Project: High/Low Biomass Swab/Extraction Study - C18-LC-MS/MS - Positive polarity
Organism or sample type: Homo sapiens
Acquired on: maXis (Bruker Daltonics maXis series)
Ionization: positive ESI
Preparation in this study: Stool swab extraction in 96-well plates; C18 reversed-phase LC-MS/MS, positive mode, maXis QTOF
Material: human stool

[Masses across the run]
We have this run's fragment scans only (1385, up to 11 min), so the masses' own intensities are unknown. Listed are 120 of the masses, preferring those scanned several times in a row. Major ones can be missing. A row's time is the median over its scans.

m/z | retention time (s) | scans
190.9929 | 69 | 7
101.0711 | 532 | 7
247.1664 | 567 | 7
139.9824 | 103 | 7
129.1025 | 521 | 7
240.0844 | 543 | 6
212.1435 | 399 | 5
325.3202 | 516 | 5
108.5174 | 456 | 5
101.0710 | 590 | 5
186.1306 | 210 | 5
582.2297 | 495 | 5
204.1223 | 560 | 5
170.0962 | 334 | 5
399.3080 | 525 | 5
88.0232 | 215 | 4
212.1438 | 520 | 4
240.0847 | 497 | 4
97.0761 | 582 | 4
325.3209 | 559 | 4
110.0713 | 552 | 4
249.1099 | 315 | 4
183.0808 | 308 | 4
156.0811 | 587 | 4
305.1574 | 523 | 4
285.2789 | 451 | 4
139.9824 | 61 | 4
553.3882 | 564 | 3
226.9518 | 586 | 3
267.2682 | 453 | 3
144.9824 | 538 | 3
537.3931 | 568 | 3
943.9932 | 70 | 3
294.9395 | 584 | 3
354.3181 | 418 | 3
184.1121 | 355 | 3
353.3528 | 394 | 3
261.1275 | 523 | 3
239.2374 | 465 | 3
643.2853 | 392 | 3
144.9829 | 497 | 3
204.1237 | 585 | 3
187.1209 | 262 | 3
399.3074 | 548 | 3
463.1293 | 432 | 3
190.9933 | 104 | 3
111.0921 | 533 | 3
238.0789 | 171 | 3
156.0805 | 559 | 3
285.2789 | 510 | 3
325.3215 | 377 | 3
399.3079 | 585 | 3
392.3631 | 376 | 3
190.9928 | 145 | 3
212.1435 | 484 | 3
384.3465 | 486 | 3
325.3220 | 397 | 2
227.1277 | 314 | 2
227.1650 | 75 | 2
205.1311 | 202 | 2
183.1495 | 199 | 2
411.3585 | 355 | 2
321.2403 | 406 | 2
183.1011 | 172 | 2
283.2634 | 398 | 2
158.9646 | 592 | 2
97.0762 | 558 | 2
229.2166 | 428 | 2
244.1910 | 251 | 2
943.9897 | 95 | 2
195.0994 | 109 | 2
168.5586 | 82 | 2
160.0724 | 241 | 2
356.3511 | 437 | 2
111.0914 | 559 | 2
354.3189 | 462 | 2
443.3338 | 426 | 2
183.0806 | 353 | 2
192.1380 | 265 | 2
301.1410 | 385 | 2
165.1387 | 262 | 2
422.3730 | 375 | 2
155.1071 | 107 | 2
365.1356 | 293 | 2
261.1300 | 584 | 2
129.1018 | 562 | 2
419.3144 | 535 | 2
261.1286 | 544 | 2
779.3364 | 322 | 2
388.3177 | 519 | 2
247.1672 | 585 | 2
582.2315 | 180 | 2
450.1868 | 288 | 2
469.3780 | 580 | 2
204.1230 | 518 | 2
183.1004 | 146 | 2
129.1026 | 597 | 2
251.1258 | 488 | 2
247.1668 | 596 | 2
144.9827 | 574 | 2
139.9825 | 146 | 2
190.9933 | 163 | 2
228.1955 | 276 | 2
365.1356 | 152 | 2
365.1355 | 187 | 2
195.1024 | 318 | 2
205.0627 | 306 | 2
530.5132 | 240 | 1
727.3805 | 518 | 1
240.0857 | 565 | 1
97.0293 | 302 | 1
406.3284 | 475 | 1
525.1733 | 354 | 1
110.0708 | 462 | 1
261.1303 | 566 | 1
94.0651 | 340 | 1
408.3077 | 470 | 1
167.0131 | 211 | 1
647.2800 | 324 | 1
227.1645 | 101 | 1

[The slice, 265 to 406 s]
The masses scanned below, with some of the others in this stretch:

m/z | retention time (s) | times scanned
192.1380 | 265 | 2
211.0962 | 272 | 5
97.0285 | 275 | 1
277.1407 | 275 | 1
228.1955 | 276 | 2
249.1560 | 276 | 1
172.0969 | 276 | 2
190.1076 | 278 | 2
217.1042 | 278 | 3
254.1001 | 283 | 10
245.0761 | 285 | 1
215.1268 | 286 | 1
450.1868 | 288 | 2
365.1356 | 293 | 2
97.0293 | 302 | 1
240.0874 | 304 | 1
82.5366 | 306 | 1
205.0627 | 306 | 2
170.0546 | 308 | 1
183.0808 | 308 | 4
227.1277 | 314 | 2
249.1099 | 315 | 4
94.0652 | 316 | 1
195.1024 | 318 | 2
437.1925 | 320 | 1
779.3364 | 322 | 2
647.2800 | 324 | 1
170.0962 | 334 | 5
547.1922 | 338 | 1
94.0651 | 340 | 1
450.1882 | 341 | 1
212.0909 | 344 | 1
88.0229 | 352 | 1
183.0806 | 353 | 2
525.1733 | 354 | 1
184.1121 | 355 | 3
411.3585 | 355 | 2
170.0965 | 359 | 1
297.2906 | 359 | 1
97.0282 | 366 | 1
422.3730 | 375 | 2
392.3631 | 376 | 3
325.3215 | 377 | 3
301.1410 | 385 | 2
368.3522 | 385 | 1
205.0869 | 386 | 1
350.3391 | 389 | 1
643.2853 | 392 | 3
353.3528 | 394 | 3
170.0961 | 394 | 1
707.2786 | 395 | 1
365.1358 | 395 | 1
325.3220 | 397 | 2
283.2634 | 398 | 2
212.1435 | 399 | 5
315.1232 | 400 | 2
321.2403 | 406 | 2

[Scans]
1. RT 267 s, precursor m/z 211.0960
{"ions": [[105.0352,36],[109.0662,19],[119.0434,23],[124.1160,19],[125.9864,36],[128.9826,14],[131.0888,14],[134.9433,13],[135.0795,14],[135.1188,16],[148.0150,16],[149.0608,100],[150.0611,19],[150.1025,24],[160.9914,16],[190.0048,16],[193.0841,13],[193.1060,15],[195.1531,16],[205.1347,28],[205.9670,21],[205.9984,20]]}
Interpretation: Losses from the precursor: H2O to 193.0841. Low-mass fragments fit 109.0662 C7H9O+. No confident formula. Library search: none.

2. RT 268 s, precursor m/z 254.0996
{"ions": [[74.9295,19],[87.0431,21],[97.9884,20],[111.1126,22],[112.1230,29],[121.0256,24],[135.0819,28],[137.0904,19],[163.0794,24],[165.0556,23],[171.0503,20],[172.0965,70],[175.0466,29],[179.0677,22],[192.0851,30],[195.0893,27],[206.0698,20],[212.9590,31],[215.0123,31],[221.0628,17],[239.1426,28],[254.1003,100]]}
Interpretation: [M+Na]+ of C10H17NO5; best candidate, uncertain: 2-[acetyl(2-acetyloxyethyl)amino]ethyl acetate, CC(=O)OCCN(CCOC(C)=O)C(C)=O. This scan alone may not settle the call.
Fragment ions:
- 87.0431 C4H7O2+
- 97.9884 C3NO3+
- 121.0256 C5H6NaO2+
- 135.0819 C9H11O+
- 165.0556 C9H9O3+
- 172.0965 C8H14NO3+
- 179.0677 C8H12NaO3+
- 192.0851 C7H14NO5+
- 254.1003 C10H17NNaO5+ (precursor)
Ranked candidates for C10H17NO5 [M+Na]+:
- 2-[acetyl(2-acetyloxyethyl)amino]ethyl acetate, CC(=O)OCCN(CCOC(C)=O)C(C)=O 0.51
- something else 0.49

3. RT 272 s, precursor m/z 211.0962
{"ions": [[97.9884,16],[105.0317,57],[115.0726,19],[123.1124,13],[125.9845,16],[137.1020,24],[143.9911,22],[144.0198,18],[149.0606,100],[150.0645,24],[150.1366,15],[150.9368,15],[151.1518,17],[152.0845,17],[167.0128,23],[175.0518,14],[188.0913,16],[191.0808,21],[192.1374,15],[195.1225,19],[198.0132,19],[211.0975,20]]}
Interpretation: Best ion formula, uncertain: C11H15O4+. This scan alone may not settle the call. Much of the strong signal is not assigned to this ion.

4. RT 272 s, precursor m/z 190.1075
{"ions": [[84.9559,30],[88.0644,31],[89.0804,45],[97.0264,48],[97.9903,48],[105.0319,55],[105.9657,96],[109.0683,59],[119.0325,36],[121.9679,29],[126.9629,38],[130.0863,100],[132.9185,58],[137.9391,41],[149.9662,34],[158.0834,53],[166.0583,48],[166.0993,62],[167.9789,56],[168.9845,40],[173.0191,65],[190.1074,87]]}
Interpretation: Best ion formula, uncertain: C8H16NO4+. Much of the strong signal is not assigned to this ion.

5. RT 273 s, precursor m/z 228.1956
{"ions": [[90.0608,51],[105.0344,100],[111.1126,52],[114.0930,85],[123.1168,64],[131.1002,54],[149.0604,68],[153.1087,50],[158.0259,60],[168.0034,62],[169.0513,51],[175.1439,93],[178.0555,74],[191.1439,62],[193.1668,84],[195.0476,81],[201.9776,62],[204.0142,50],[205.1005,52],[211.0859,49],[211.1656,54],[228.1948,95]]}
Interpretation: Best ion formula, uncertain: C13H26NO2+. Much of the strong signal is not assigned to this ion.

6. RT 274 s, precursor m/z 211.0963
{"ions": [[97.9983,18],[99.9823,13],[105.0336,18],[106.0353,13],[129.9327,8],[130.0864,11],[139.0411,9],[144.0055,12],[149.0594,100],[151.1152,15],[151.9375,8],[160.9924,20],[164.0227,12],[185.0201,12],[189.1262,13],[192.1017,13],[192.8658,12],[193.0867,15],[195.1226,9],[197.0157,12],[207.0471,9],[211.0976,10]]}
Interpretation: Best ion formula, uncertain: C11H15O4+. Much of the strong signal is not assigned to this ion.

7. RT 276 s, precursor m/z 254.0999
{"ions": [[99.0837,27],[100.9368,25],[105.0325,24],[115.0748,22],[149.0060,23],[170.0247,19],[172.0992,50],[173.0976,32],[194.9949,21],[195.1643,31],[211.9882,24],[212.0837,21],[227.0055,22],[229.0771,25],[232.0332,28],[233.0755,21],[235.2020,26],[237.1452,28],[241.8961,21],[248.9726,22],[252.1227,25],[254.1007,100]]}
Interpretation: Best ion formula, uncertain: C10H17NNaO5+. This scan alone may not settle the call. Much of the strong signal is not assigned to this ion.

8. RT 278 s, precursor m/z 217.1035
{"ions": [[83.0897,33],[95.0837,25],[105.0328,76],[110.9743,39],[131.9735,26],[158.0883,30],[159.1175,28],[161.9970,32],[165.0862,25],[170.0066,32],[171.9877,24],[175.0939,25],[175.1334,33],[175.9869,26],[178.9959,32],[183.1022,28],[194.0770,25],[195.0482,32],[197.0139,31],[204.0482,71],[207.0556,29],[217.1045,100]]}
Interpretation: Losses from the precursor: C2H2O to 175.0939. Low-mass fragments fit 159.1175 C12H15+. No confident formula. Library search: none.

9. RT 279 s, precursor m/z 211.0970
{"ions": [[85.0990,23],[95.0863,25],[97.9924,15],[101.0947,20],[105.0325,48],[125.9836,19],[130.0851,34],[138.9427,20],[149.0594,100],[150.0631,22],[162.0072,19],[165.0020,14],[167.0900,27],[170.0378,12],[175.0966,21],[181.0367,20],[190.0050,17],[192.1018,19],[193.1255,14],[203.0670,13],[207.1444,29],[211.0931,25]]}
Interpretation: Ion C11H15O4+, likely [M+H]+ of C11H14O4; structure open. Much of the strong signal is not assigned to this ion.

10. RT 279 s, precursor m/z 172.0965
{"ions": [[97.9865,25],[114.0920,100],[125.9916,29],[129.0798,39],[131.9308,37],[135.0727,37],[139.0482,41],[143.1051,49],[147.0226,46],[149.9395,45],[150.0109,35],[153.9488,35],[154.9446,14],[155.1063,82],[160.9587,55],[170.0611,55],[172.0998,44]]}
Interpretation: Best ion formula, uncertain: C8H14NO3+. This scan alone may not settle the call. Much of the strong signal is not assigned to this ion.

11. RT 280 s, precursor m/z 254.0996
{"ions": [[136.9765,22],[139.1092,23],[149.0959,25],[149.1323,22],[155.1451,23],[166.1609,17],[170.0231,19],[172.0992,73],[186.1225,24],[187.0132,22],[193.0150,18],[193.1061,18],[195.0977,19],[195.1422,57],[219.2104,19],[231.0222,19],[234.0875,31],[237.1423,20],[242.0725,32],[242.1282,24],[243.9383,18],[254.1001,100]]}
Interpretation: Best ion formula, uncertain: C10H17NNaO5+. This scan alone may not settle the call. Much of the strong signal is not assigned to this ion.

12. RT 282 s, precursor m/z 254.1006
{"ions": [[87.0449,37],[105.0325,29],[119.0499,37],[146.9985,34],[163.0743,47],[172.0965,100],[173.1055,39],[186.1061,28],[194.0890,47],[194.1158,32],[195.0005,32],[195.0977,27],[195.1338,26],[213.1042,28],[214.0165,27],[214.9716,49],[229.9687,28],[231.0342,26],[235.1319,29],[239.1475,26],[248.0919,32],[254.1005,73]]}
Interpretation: Best ion formula, uncertain: C10H17NNaO5+. This scan alone may not settle the call.

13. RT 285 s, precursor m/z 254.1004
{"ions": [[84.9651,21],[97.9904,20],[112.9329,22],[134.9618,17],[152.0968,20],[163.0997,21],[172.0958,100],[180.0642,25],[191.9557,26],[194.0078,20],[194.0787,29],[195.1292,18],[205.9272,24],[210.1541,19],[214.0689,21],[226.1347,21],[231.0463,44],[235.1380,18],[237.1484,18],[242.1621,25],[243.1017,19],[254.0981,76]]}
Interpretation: Best ion formula, uncertain: C10H17NNaO5+. This scan alone may not settle the call. Much of the strong signal is not assigned to this ion.

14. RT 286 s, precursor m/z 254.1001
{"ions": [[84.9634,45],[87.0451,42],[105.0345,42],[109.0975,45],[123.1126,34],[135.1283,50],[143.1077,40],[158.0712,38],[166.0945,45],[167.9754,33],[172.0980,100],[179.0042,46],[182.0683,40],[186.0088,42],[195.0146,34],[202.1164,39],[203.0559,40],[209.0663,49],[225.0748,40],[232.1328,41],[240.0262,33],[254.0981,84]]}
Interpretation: Best ion formula, uncertain: C10H17NNaO5+. This scan alone may not settle the call. Much of the strong signal is not assigned to this ion.

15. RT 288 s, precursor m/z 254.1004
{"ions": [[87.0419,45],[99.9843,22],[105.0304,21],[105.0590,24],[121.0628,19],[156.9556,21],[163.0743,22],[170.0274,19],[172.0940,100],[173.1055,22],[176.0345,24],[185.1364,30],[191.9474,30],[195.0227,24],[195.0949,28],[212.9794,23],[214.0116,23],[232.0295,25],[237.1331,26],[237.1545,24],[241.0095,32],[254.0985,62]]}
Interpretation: Best ion formula, uncertain: C10H17NNaO5+. Much of the strong signal is not assigned to this ion.

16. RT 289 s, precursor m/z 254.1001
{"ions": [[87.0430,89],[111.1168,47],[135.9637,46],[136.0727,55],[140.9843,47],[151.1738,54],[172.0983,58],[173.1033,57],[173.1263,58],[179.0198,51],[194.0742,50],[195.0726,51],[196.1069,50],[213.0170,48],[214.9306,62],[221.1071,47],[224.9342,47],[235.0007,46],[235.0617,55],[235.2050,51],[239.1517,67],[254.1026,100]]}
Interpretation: Low-mass fragments fit 111.1168 C8H15+, 87.0430 C4H7O2+. No confident formula. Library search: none.

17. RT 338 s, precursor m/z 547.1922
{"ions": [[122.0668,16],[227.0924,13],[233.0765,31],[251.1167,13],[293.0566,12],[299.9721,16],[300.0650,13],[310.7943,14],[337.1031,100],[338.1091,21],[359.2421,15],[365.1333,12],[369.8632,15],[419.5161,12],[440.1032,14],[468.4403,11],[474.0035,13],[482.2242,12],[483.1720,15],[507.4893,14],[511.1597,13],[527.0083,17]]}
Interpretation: Losses from the precursor: CH2O2 + H2O to 483.1720. No confident formula. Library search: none.

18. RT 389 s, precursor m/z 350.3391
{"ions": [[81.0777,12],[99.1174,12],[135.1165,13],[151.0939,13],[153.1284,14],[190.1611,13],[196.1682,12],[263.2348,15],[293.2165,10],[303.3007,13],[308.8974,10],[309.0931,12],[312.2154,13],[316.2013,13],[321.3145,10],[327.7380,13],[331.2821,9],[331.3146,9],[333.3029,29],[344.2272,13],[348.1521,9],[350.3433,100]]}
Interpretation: Low-mass fragments fit 99.1174 C7H15+. Tentative formulas, best first: C23H44NO+, score 0.10. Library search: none.

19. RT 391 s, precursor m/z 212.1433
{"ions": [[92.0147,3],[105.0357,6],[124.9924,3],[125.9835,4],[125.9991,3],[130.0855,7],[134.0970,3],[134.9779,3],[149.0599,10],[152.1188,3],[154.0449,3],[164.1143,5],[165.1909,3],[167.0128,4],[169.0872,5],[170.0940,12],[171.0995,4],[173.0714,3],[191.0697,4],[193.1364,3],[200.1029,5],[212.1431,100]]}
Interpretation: Best ion formula, uncertain: C15H18N+. This scan alone may not settle the call.

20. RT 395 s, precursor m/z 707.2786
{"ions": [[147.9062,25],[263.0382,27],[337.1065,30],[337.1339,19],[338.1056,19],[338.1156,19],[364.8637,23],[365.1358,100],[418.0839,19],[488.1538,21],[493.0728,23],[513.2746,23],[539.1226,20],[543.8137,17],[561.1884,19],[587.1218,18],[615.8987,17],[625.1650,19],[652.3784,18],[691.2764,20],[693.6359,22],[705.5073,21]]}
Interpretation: Best ion formula, uncertain: C40H44NaO10+. Another ion of the same compound would help confirm this. Much of the strong signal is not assigned to this ion.

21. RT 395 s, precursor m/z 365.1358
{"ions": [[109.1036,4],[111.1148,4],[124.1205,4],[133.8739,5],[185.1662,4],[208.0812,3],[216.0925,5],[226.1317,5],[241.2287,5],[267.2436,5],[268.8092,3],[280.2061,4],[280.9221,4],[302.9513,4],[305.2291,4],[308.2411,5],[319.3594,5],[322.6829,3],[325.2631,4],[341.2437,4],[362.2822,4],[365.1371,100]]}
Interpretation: Ion formula C20H22NaO5+; adduct and structure open. Another ion of the same compound would help confirm this.

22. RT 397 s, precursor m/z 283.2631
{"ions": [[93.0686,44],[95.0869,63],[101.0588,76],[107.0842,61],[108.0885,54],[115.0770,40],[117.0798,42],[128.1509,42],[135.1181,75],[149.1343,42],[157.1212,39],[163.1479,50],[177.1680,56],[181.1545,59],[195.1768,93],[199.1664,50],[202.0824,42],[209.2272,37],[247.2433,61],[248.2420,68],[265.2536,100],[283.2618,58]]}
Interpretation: Ion formula C18H35O2+; adduct and structure open. Much of the strong signal is not assigned to this ion.

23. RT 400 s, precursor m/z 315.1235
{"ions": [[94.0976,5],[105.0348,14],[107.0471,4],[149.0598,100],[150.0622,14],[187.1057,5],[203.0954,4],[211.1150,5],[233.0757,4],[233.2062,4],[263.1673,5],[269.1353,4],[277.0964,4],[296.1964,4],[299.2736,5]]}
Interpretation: Best ion formula, uncertain: C18H19O5+.
Fragment ions:
- 105.0348 C7H5O+
- 149.0598 C9H9O2+
Ranked candidates for C18H18O5 [M+H]+:
- Diethylene glycol dibenzoate, O=C(OCCOCCOC(=O)c1ccccc1)c1ccccc1 0.40
- something else 0.60

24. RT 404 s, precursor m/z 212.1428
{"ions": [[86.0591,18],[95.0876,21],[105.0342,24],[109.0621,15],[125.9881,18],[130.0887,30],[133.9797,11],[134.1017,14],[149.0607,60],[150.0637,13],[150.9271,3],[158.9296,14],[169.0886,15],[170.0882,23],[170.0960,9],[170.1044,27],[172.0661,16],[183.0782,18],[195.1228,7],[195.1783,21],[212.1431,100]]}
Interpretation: Best ion formula, uncertain: C15H18N+. This scan alone may not settle the call. Much of the strong signal is not assigned to this ion.

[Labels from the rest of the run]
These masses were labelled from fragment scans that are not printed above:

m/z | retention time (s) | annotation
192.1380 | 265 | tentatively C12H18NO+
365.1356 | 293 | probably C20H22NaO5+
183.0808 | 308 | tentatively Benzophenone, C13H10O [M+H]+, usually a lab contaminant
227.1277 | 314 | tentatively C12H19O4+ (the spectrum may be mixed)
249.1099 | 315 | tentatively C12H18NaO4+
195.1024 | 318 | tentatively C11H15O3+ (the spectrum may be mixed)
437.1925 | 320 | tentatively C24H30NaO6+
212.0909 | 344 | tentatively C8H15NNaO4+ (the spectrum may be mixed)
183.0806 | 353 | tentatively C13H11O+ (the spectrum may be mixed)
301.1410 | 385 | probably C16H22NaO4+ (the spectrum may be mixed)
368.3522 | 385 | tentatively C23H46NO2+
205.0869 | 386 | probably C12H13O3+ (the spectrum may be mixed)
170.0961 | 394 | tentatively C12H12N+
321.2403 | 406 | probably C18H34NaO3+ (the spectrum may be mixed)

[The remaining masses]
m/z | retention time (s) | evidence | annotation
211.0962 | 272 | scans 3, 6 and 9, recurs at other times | probably C11H14O4 [M+H]+ (the spectrum may be mixed) (perhaps background, or a peak's tail)
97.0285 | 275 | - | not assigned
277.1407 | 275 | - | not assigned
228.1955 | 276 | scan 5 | tentatively C13H26NO2+ (the spectrum may be mixed)
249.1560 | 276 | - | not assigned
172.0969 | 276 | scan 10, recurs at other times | tentatively C8H14NO3+ (the spectrum may be mixed) (perhaps background, or a peak's tail)
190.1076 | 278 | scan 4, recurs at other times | tentatively C8H16NO4+ (the spectrum may be mixed) (perhaps background, or a peak's tail)
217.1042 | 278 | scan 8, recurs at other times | not assigned (perhaps background, or a peak's tail)
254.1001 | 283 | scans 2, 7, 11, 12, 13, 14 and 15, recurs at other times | tentatively 2-[acetyl(2-acetyloxyethyl)amino]ethyl acetate, C10H17NO5 [M+Na]+, usually a lab contaminant (perhaps background, or a peak's tail)
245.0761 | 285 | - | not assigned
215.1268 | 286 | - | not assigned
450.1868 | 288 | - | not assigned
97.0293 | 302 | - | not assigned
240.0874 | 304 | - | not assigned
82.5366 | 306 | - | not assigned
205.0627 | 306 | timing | probably [M+Na]+ of the molecule that gives 183.0808 (tentatively Benzophenone), usually a lab contaminant
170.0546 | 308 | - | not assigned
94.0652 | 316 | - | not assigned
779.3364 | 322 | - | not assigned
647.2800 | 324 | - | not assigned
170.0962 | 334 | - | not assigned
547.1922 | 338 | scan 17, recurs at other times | not assigned (perhaps background, or a peak's tail)
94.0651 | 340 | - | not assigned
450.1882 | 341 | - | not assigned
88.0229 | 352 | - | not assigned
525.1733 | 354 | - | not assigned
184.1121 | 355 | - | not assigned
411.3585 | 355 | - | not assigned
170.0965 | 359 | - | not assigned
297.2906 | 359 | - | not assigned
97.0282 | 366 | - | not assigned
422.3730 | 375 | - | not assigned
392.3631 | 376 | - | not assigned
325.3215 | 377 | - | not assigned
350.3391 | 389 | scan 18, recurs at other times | not assigned (perhaps background, or a peak's tail)
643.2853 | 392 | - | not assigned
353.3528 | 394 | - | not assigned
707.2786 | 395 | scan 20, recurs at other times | tentatively C40H44NaO10+ (the spectrum may be mixed) (perhaps background, or a peak's tail)
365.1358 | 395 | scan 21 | probably C20H22NaO5+
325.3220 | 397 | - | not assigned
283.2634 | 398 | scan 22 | probably C18H35O2+ (the spectrum may be mixed)
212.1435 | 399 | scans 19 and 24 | tentatively C15H18N+
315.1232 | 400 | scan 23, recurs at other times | tentatively C18H19O5+ (perhaps background, or a peak's tail)

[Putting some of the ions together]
- At 308 s, 2 masses probably come from one molecule, tentatively Benzophenone (C13H10O), usually a lab contaminant: 183.0808 [M+H]+ and 205.0627 [M+Na]+.